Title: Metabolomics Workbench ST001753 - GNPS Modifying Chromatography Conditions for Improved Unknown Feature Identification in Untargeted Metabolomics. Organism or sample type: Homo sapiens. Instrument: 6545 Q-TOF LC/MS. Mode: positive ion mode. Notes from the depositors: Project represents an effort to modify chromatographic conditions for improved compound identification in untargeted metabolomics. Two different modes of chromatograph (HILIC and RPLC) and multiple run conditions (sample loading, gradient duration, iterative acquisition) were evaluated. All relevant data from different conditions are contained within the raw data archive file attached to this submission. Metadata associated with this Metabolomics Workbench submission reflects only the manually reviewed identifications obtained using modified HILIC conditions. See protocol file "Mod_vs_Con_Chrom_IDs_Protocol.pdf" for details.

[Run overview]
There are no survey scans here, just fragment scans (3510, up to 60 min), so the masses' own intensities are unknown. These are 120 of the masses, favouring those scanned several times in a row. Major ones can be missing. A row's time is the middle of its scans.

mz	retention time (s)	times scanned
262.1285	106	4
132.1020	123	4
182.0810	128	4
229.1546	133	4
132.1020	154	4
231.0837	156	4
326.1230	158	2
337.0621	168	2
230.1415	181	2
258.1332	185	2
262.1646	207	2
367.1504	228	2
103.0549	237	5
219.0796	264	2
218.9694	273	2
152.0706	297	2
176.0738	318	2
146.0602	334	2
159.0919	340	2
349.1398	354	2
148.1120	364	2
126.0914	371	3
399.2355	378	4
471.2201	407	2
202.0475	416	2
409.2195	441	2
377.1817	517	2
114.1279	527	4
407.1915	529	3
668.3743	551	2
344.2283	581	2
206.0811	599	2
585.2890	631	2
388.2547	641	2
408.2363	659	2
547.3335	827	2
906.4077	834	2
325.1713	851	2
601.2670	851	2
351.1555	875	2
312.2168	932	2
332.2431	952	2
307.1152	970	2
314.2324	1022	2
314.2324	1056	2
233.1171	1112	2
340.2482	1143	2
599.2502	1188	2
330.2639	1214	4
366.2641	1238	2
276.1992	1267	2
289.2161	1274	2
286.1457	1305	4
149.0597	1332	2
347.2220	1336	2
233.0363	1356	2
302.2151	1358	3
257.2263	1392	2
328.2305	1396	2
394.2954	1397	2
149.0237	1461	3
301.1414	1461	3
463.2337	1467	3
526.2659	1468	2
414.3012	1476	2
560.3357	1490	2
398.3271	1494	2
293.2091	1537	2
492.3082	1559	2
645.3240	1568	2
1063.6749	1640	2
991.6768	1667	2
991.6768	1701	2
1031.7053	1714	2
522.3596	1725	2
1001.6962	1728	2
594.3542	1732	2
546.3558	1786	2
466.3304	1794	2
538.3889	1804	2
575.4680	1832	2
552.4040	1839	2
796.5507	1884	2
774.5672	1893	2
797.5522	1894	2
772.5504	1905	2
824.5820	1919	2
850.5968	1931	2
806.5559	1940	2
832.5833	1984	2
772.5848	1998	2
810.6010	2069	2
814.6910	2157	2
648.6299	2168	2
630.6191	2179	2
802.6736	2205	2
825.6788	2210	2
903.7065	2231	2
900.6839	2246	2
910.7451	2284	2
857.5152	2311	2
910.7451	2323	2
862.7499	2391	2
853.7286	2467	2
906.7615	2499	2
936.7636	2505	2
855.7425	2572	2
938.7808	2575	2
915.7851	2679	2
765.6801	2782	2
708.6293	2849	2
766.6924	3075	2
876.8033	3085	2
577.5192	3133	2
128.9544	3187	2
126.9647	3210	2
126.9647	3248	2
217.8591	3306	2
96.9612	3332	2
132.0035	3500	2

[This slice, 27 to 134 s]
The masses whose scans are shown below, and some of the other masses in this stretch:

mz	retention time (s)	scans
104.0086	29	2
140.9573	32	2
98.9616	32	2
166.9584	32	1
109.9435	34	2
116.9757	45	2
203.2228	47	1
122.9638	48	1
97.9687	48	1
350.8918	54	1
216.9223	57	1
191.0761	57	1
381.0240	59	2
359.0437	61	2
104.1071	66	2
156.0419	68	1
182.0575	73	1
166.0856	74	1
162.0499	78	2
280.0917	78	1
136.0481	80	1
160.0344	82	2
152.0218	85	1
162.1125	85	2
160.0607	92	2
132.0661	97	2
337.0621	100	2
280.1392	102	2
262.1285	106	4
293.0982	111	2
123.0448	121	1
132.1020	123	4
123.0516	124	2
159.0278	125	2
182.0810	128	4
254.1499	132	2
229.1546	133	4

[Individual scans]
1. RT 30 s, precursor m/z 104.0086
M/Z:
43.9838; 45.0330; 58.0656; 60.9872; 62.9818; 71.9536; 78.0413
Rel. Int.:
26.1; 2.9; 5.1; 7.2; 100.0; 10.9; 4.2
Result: Likely inorganic or metal-containing ion. (p = 0.80)

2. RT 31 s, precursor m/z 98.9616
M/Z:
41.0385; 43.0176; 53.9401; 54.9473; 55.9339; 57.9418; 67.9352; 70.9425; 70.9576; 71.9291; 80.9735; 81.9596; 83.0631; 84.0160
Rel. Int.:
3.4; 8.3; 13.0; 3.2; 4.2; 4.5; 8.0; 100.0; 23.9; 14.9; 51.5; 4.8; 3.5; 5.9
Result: Likely inorganic or metal-containing ion. (p = 0.80)

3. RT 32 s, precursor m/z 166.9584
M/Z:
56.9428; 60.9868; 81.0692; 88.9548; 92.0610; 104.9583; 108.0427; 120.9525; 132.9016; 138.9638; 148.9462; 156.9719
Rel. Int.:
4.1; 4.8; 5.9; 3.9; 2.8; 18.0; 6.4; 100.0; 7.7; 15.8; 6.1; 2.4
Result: Likely inorganic or metal-containing ion. (p = 0.80)

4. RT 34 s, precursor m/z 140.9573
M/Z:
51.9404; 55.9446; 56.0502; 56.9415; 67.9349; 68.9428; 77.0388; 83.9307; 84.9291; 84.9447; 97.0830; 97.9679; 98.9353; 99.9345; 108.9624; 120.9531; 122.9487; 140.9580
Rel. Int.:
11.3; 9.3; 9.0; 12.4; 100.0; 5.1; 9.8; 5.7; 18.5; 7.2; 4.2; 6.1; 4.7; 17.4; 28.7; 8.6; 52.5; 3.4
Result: Likely inorganic or metal-containing ion. (p = 0.80)

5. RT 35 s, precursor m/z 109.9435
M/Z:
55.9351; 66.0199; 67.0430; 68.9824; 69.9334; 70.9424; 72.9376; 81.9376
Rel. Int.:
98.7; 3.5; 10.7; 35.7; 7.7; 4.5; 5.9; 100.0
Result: Likely inorganic or metal-containing ion. (p = 0.80)

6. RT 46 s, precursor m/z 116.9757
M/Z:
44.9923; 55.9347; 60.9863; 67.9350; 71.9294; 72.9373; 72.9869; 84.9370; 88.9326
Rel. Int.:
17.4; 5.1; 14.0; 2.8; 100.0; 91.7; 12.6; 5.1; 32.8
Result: Likely inorganic or metal-containing ion. (p = 0.80)

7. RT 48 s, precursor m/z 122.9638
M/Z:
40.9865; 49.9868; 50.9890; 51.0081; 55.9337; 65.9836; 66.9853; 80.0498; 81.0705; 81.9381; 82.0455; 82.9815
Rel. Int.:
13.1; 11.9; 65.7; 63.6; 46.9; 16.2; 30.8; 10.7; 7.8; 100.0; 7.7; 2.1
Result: No confident match or formula.

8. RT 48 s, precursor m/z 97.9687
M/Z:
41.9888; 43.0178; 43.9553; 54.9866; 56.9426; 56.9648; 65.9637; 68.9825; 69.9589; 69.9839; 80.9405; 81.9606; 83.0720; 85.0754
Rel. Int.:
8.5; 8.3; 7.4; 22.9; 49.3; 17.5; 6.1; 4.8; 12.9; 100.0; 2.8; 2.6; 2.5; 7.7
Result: Likely inorganic or metal-containing ion. (p = 0.80)

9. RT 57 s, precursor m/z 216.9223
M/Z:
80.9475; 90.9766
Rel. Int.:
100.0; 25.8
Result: Reads as salt cluster ion (C2H2O4ClNa4+). (p = 0.97)

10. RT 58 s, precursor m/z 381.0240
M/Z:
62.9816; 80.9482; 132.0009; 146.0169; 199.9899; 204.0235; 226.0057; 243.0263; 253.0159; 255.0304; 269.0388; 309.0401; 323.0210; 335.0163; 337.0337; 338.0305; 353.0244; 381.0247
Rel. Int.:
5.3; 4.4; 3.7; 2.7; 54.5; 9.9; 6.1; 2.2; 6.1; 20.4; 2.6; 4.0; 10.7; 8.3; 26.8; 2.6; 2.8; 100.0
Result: Best ion formula, uncertain: C14H10ClF4N2O4+. (p = 0.64).
Fragment ions: 226.0057 = C10H6ClFNO2+; 309.0401 = C12H10ClF4N2O+; 323.0210 = C12H8ClF4N2O2+; 335.0163 = C13H9ClF3NO4+•; 337.0337 = C13H10ClF4N2O2+; 381.0247 = precursor
Candidates for C14H9ClF4N2O4 [M+H]+, with the chance of each: flufenpyr, Cc1c(C(F)(F)F)cnn(-c2cc(OCC(=O)O)c(Cl)cc2F)c1=O (22%); none of these (78%)

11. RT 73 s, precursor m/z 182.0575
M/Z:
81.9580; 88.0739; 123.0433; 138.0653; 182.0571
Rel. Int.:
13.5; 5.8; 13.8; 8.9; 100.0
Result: Best ion formula, uncertain: C10H9NNaO+. Another ion of the same compound would help confirm this.

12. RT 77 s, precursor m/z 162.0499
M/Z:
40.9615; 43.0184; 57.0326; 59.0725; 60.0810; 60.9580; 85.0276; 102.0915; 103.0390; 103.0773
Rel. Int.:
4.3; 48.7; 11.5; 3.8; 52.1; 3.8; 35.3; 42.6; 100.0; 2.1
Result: Fragments with one fitting formula: 85.0276 C4H5O2+, 57.0326 C3H5O+.

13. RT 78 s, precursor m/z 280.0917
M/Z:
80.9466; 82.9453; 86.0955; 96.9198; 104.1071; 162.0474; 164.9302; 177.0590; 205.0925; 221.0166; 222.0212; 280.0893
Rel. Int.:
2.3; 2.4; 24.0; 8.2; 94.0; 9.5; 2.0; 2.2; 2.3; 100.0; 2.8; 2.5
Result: Losses from the precursor: C3H9N to 221.0166. Fragments with one fitting formula: 86.0955 C5H12N+.

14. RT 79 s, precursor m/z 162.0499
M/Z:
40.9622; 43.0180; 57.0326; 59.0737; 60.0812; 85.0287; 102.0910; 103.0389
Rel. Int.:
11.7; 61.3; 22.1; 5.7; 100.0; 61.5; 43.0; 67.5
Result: Fragments with one fitting formula: 57.0326 C3H5O+.

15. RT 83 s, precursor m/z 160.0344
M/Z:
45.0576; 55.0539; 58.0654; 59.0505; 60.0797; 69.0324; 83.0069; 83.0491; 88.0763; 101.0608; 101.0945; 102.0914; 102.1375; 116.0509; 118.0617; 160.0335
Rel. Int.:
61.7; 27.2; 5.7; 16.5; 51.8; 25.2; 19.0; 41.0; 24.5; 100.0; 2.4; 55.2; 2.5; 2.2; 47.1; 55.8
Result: Unknown.

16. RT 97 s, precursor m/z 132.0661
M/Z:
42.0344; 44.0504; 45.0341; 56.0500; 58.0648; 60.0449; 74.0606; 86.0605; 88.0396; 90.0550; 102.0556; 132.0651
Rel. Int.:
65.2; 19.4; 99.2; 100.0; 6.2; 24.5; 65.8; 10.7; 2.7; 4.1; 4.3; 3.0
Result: Likely formula C5H9NO3 ([M+H]+, ion C5H10NO3+). This scan alone may not settle the call. (p = 0.84).
Fragment ions: 42.0344 = C2H4N+; 44.0504 = C2H6N+; 45.0341 = C2H5O+; 56.0500 = C3H6N+; 58.0648 = C3H8N+; 60.0449 = C2H6NO+; 74.0606 = C3H8NO+; 86.0605 = C4H8NO+; 90.0550 = C3H8NO2+; 102.0556 = C4H8NO2+; 132.0651 = precursor
Candidates for C5H9NO3 [M+H]+, with the chance of each: 3-(2-hydroxyethyl)-1,3-oxazolidin-5-one, O=C1CN(CCO)CO1 (9%); 2-(1,3-oxazolidin-3-yl)acetic acid, O=C(O)CN1CCOC1 (8%); none of these (83%)

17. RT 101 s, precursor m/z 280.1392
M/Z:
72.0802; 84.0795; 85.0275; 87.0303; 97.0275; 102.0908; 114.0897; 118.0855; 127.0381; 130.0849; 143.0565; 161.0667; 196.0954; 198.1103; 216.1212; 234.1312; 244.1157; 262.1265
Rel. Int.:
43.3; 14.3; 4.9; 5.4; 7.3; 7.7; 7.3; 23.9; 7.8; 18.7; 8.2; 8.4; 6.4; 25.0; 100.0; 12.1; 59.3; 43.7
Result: Ion formula C11H22NO7+; adduct and structure open. Another ion of the same compound would help confirm this.

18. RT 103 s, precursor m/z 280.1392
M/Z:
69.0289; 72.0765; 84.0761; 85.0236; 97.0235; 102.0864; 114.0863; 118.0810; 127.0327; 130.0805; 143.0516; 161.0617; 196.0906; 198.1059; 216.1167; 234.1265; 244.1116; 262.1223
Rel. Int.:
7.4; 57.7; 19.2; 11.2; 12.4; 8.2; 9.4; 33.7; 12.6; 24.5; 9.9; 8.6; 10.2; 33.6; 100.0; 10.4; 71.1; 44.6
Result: Best ion formula, uncertain: C11H22NO7+. Another ion of the same compound would help confirm this. Much of the strong signal is not assigned to this ion.

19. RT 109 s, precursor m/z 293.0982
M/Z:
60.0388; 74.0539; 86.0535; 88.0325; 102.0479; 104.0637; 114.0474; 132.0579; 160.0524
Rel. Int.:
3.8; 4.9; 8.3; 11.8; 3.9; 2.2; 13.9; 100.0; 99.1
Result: Best ion formula, uncertain: C10H17N2O8+. The call may need more than this one scan.

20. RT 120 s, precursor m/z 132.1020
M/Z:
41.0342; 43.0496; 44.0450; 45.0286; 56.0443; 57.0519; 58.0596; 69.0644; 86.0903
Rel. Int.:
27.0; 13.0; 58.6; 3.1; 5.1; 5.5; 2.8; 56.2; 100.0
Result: Ion formula C6H14NO2+; adduct and structure open. Much of the strong signal is not assigned to this ion.

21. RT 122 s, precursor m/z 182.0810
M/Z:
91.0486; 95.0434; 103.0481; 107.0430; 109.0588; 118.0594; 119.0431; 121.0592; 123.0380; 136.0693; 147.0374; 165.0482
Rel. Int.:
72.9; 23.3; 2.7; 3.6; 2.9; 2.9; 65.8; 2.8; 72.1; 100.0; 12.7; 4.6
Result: Ion formula C9H12NO3+; adduct and structure open. Much of the strong signal is not assigned to this ion.

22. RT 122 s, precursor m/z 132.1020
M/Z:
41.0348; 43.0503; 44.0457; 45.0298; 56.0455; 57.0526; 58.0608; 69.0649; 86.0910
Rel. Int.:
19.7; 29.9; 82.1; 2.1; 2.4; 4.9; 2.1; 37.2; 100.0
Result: Ion formula C6H14NO2+; adduct and structure open. Much of the strong signal is not assigned to this ion.

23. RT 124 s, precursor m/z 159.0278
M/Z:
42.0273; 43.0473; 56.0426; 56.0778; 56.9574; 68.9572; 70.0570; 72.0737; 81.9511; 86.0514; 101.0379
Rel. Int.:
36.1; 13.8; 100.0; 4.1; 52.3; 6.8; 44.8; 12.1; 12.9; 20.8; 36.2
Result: Best ion formula, uncertain: C5H4N4NaO+. Much of the strong signal is not assigned to this ion.

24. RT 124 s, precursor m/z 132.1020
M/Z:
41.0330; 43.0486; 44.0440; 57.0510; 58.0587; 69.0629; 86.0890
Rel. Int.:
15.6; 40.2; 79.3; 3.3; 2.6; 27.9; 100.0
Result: Ion formula C6H14NO2+; adduct and structure open. Much of the strong signal is not assigned to this ion.

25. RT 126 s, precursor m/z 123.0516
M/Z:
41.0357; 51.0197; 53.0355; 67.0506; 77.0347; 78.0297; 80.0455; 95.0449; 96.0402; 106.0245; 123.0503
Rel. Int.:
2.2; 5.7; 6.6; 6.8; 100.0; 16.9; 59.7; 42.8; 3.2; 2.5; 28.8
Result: Losses from the precursor: HNCO to 80.0455, CH3NO to 78.0297.

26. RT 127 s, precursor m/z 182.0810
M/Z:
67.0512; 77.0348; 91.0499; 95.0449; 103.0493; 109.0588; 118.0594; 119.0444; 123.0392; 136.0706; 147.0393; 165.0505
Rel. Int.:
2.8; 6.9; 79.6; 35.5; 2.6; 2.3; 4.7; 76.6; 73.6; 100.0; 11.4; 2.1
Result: Ion formula C9H12NO3+; adduct and structure open. Much of the strong signal is not assigned to this ion.

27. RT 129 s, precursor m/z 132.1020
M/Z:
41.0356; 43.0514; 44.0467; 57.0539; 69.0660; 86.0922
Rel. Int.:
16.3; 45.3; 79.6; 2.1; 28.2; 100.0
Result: Ion formula C6H14NO2+; adduct and structure open. Much of the strong signal is not assigned to this ion.

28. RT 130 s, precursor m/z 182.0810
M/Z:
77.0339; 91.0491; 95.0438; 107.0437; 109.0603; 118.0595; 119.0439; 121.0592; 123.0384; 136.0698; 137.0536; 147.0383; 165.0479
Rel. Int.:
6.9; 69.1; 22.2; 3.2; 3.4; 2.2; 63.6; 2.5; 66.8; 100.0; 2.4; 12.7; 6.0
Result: Ion formula C9H12NO3+; adduct and structure open. Much of the strong signal is not assigned to this ion.

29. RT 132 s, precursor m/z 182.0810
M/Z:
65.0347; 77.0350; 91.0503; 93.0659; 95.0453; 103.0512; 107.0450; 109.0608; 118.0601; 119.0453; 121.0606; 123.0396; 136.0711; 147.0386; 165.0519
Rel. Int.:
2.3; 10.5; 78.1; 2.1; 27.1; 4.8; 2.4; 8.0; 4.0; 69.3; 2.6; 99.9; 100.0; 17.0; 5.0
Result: Ion formula C9H12NO3+; adduct and structure open. Much of the strong signal is not assigned to this ion.

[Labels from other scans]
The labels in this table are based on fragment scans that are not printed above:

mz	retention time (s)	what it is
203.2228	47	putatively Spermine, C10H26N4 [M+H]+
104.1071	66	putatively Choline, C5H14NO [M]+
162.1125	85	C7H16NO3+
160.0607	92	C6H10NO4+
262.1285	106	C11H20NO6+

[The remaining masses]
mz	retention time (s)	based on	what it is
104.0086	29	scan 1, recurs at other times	probably an inorganic or metal-containing ion (perhaps background, or a peak's tail)
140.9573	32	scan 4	probably an inorganic or metal-containing ion
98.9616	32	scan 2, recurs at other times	probably an inorganic or metal-containing ion (perhaps background, or a peak's tail)
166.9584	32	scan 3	probably an inorganic or metal-containing ion
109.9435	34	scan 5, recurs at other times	probably an inorganic or metal-containing ion (perhaps background, or a peak's tail)
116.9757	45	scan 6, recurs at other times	probably an inorganic or metal-containing ion (perhaps background, or a peak's tail)
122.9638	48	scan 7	unknown
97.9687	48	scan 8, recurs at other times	probably an inorganic or metal-containing ion (perhaps background, or a peak's tail)
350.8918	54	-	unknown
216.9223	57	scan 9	probably a salt cluster ion
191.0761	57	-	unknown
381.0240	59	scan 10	tentatively C14H10ClF4N2O4+
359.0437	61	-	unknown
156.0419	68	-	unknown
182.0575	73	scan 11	tentatively C10H9NNaO+
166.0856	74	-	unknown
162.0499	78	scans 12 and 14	unknown
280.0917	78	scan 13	unknown
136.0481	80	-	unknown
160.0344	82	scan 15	unknown
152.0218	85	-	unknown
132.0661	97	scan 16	probably C5H9NO3 [M+H]+
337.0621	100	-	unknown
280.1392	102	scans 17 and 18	probably C11H22NO7+
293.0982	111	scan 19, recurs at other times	tentatively C10H17N2O8+ (perhaps background, or a peak's tail)
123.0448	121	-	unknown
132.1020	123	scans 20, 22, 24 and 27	probably C6H14NO2+ (the spectrum may be mixed)
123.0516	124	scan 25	unknown
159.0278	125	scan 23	tentatively C5H4N4NaO+ (the spectrum may be mixed)
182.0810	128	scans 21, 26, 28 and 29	probably C9H12NO3+ (the spectrum may be mixed)
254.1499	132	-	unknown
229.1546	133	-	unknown